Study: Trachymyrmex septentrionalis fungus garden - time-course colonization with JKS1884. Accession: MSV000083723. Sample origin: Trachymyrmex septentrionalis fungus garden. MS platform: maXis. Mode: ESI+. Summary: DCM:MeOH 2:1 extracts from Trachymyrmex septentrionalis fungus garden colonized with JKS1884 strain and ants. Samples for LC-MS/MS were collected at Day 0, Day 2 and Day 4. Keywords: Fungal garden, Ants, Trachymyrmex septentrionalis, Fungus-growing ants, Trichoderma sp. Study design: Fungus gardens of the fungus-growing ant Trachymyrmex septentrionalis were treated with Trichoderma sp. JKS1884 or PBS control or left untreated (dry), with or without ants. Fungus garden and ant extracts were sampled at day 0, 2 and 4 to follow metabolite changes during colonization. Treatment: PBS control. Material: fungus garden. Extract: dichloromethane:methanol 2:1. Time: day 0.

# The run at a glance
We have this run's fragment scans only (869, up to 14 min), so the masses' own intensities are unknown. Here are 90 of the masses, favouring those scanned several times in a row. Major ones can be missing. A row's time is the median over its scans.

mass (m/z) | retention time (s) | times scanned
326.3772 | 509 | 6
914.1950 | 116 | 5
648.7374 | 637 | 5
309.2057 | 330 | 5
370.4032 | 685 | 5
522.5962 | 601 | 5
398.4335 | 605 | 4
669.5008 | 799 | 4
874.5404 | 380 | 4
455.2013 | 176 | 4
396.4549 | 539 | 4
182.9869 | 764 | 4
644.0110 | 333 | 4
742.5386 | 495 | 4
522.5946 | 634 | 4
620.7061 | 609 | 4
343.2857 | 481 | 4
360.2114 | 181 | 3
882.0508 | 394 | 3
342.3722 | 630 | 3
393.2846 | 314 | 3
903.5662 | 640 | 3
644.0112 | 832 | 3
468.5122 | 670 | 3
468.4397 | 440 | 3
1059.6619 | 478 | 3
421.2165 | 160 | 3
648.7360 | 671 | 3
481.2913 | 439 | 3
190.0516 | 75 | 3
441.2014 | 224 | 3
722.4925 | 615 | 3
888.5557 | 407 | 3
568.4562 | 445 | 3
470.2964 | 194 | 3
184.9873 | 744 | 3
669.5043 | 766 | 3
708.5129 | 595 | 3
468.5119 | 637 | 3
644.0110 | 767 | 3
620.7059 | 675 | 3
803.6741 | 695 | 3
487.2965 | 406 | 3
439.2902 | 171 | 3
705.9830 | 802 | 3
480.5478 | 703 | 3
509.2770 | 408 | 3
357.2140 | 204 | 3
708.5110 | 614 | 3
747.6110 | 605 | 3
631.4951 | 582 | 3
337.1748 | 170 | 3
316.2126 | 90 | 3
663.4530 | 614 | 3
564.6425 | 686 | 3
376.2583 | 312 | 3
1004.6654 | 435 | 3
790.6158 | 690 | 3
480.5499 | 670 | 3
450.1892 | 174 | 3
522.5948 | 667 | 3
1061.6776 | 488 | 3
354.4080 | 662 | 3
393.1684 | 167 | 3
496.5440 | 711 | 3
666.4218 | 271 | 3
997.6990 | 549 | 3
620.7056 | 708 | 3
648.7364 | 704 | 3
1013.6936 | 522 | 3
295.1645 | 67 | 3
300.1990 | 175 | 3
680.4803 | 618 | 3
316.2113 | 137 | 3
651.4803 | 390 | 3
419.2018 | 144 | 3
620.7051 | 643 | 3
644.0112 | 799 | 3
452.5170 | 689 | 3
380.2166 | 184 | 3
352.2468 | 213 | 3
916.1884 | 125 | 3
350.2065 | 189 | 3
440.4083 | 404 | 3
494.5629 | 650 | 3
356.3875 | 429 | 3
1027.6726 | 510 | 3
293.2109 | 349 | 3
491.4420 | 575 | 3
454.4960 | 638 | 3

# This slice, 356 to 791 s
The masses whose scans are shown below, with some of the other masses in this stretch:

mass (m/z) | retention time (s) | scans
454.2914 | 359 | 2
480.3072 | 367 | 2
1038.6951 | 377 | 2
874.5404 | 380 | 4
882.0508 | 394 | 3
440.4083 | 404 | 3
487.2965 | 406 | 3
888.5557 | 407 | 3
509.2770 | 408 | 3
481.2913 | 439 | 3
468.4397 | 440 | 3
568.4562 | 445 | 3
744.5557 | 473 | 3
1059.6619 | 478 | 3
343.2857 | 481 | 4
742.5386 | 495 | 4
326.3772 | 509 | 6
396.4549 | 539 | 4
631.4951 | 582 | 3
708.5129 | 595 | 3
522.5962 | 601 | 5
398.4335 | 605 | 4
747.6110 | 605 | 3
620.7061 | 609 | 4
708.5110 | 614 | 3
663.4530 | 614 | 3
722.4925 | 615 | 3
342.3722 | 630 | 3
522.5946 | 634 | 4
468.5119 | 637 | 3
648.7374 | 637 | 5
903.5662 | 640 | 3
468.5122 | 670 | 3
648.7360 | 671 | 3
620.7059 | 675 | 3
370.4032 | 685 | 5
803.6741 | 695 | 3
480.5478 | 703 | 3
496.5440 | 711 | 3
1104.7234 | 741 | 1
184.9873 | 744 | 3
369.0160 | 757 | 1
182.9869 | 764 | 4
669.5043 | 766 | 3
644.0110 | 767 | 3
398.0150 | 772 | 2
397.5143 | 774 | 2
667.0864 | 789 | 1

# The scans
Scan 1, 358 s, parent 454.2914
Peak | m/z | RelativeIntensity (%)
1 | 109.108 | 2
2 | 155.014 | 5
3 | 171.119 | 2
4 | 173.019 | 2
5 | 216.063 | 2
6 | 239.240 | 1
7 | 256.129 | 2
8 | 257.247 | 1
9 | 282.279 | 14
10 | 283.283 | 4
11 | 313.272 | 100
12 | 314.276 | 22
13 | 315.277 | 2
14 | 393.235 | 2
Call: Peaks explained: 282.279 C18H36NO+, 216.063 C5H15NO6P+. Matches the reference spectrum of LPE 16:0: C21H44NO7P, ion [M+H]+.

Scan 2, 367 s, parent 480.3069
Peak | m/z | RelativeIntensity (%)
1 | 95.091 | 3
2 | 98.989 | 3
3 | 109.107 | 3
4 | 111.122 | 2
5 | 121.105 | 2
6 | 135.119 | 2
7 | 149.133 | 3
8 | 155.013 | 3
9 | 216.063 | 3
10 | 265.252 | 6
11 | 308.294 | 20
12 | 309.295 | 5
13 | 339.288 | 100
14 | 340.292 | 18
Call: Fragments are those of a lysophosphatidylethanolamine. Mass fits LPE 18:1, C23H46NO7P, as [M+H]+. Double-bond position and branching are not determined.

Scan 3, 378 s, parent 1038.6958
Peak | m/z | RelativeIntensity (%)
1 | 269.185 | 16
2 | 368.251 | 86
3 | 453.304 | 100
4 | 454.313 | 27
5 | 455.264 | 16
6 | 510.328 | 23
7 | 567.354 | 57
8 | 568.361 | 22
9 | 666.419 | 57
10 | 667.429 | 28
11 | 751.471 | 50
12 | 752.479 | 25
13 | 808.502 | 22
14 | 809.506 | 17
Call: Ion C50H92N11O12+, likely [M+H]+ of C50H91N11O12; structure open. Estimated probability 0.93.
Candidates for C50H91N11O12 [M+H]+, with the chance of each:
CCCCCCCC(=O)NC(C)(C)C(=O)NCC(=O)NC(C(=O)NC(C)(C)C(=O)NCC(=O)NCC(=O)NC(C(=O)NC(C)(C)C(=O)NCC(=O)NC(C(=O)NC(CO)CC(C)C)C(C)CC)C(C)C)C(C)C: 0.48
none of these: 0.52

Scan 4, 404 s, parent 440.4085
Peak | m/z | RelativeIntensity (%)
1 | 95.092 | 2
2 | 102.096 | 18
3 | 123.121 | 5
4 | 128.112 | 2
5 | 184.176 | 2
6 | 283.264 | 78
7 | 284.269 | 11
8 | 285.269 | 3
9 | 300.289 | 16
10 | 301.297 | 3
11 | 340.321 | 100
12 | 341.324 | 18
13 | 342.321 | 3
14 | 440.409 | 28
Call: Assigned ions: 340.321 C21H42NO2+, 300.289 C18H38NO2+, 283.264 C18H35O2+. Ion C27H54NO3+, likely [M+H]+ of C27H53NO3; structure open. Estimated probability 0.97.
Candidates for C27H53NO3 [M+H]+, with the chance of each:
CCCCCCCCCCCCCCCC(=O)OCCN1C(C)(C)CC(O)CC1(C)C (in silico): 0.21
none of these: 0.79

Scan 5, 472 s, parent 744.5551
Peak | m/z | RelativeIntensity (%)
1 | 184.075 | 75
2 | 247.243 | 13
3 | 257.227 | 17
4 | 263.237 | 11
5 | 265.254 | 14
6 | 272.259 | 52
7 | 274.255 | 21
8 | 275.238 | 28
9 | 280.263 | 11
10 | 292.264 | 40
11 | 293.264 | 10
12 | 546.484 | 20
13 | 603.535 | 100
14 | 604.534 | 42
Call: Level 4: C41H79NO8P+.

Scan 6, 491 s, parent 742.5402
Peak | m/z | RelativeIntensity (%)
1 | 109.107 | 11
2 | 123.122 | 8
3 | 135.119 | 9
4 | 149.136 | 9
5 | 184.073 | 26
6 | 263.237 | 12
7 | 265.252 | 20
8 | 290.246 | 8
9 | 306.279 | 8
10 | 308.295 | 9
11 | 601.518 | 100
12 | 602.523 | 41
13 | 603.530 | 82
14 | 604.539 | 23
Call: Peaks explained: 263.237 C18H31O+, 184.073 C5H15NO4P+. Composition C41H77NO8P+; not identified further. Estimated probability 0.99. Class: Glycerophospholipids.

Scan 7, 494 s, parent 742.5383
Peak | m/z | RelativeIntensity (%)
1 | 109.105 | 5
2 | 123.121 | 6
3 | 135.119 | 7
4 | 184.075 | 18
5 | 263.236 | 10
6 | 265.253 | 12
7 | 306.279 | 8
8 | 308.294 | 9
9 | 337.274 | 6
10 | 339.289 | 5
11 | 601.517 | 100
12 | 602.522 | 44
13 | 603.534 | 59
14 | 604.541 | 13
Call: Peaks explained: 603.534 C39H71O4+, 339.289 C21H39O3+, 337.274 C21H37O3+, 306.279 C20H36NO+, 265.253 C18H33O+, 184.075 C5H15NO4P+. Composition C41H77NO8P+; not identified further. Estimated probability 0.99.

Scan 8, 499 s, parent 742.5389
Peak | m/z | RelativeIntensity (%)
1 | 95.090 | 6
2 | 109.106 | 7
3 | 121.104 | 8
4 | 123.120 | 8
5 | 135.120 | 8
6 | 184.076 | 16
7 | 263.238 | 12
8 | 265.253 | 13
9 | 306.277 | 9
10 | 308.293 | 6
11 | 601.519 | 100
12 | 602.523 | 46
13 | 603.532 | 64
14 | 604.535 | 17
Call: Composition C41H77NO8P+; not identified further. Estimated probability 0.99.

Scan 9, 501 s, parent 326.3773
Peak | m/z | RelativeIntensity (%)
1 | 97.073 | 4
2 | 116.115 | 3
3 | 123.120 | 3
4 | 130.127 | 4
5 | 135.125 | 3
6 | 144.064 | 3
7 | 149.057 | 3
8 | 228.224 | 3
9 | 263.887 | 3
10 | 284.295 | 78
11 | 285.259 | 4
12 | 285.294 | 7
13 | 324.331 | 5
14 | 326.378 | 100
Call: Composition C22H48N+; not identified further. A better scan would help confirm this.

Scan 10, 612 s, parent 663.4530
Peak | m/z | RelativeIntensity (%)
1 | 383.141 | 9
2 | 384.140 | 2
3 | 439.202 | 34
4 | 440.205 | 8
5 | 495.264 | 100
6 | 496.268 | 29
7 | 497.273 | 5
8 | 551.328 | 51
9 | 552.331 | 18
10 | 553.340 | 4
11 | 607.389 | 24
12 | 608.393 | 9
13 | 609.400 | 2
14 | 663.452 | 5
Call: [M+H]+ of Tris(2,4-di-tert-butylphenyl)phosphate (C42H63O4P); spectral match. CC(C)(C)c1ccc(OP(=O)(Oc2ccc(C(C)(C)C)cc2C(C)(C)C)Oc2ccc(C(C)(C)C)cc2C(C)(C)C)c(C(C)(C)C)c1

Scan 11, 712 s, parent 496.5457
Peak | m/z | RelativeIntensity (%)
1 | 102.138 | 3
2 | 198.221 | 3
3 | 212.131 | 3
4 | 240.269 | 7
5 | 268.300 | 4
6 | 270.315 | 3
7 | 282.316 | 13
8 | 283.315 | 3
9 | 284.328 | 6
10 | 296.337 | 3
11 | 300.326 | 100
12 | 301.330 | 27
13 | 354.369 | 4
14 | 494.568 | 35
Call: Composition C33H70NO+; not identified further. Estimated probability 1.00.

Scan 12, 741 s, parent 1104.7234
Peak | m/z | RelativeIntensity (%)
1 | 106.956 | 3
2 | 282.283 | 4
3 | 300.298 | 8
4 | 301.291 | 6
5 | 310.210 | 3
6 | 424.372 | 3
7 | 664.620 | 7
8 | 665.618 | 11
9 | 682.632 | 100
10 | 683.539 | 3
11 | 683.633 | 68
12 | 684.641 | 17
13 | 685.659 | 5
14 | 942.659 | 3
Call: Assigned ions: 684.641 C42H87NO3P+, 682.632 C42H85NO3P+. Tentatively MIPC-D (C24), CCCCCCCCCCCCCCCCCCCCCC(O)C(O)C(=O)NC(COP(=O)(O)OC1C(O)C(O)C(O)C(O)C1OC1OC(CO)C(O)C(O)C1O)C(O)C(O)CCCCCCCCCCCCCC or a related isomer (C54H106NO19P, [M+H]+). Estimated probability 0.51.
Candidates for C54H106NO19P [M+H]+, with the chance of each:
MIPC-D (C24), CCCCCCCCCCCCCCCCCCCCCC(O)C(O)C(=O)NC(COP(=O)(O)OC1C(O)C(O)C(O)C(O)C1OC1OC(CO)C(O)C(O)C1O)C(O)C(O)CCCCCCCCCCCCCC: 0.10
none of these: 0.90

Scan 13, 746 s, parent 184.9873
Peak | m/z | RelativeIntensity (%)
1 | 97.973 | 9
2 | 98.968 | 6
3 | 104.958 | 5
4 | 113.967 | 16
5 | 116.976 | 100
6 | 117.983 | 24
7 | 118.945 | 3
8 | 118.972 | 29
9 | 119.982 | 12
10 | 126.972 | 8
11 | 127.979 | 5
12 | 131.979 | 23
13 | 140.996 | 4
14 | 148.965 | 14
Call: Reads as inorganic or metal-containing ion. Estimated probability 0.80.

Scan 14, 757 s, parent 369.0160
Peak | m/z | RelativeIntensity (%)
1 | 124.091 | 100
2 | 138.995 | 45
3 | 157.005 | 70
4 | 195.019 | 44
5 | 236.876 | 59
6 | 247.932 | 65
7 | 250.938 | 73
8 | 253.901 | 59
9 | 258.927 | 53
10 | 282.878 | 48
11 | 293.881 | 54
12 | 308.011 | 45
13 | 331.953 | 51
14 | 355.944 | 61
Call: Tentative composition C12H16KN2O5P2+. A better scan would help confirm this. Much of the strong signal is not assigned to this ion.

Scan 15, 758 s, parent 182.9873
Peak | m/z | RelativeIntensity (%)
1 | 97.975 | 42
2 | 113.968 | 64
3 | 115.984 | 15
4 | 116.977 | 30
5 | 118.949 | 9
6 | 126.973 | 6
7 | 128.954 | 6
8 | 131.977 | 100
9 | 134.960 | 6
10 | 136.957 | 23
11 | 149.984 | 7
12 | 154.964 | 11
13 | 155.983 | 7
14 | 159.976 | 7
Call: Reads as inorganic or metal-containing ion. Estimated probability 0.80.

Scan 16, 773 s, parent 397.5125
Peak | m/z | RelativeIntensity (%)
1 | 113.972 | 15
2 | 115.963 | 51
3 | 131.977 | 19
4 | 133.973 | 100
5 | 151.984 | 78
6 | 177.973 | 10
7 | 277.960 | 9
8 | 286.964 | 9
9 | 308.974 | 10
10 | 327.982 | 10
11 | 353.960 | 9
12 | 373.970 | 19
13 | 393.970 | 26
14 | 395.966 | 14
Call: Reads as inorganic or metal-containing ion. Estimated probability 0.80.

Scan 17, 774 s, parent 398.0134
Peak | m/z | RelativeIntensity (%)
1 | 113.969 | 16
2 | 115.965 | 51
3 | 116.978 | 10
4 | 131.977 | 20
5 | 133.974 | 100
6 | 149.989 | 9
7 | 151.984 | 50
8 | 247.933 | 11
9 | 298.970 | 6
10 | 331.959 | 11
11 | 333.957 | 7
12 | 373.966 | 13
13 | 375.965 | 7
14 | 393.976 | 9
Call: Reads as inorganic or metal-containing ion. A better scan would help confirm this. Estimated probability 0.66.

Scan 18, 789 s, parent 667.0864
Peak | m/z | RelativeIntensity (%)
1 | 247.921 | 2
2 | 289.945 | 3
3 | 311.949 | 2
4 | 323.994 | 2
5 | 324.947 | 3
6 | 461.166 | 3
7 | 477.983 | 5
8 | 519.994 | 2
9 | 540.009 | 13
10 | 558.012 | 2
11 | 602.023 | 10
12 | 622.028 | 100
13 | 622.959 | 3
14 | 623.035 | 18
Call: No annotation.

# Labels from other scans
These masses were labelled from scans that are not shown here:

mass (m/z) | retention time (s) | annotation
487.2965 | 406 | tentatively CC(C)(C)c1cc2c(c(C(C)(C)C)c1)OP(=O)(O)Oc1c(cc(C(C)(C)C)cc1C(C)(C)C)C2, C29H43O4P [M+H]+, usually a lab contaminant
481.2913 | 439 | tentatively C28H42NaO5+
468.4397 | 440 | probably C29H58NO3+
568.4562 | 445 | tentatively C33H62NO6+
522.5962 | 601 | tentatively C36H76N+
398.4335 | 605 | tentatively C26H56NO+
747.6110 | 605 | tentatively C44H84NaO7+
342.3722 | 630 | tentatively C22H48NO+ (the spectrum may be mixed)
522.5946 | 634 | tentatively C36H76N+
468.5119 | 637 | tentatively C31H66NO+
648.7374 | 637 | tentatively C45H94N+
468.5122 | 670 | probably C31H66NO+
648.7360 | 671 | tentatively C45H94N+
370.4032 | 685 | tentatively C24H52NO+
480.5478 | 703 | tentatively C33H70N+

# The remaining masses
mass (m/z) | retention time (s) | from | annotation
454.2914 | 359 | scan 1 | putatively LPE 16:0, C21H44NO7P [M+H]+
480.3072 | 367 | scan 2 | LPE 18:1, C23H46NO7P [M+H]+
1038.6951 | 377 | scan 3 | probably C50H91N11O12 [M+H]+
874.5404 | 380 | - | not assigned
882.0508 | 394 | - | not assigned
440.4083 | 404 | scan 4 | probably C27H53NO3 [M+H]+
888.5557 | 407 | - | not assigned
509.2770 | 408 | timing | probably [M+Na]+ of the molecule that gives 487.2965 (C29H43O4P), usually a lab contaminant
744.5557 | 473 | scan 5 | C41H79NO8P+
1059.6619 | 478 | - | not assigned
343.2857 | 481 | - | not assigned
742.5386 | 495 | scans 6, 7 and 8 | C41H77NO8P+
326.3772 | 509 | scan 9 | probably C22H48N+
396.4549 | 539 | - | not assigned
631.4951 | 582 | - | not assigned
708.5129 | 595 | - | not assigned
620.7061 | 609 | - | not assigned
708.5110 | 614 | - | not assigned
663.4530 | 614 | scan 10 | putatively Tris(2,4-di-tert-butylphenyl)phosphate, C42H63O4P [M+H]+, usually a lab contaminant
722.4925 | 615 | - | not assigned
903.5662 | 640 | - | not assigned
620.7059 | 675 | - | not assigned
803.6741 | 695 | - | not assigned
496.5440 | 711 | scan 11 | C33H70NO+
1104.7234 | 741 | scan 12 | tentatively MIPC-D (C24) or an isomer, C54H106NO19P [M+H]+
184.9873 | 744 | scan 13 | probably an inorganic or metal-containing ion
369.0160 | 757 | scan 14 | tentatively C12H16KN2O5P2+ (the spectrum may be mixed)
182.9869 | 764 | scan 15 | probably an inorganic or metal-containing ion
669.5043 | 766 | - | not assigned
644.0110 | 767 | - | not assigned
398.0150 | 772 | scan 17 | probably an inorganic or metal-containing ion
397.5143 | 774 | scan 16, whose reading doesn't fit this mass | not assigned
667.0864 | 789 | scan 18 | not assigned

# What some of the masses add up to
- At 406 s, 2 masses probably come from one molecule, tentatively CC(C)(C)c1cc2c(c(C(C)(C)C)c1)OP(=O)(O)Oc1c(cc(C(C)(C)C)cc1C(C)(C)C)C2 (C29H43O4P), usually a lab contaminant: 487.2965 [M+H]+ and 509.2770 [M+Na]+.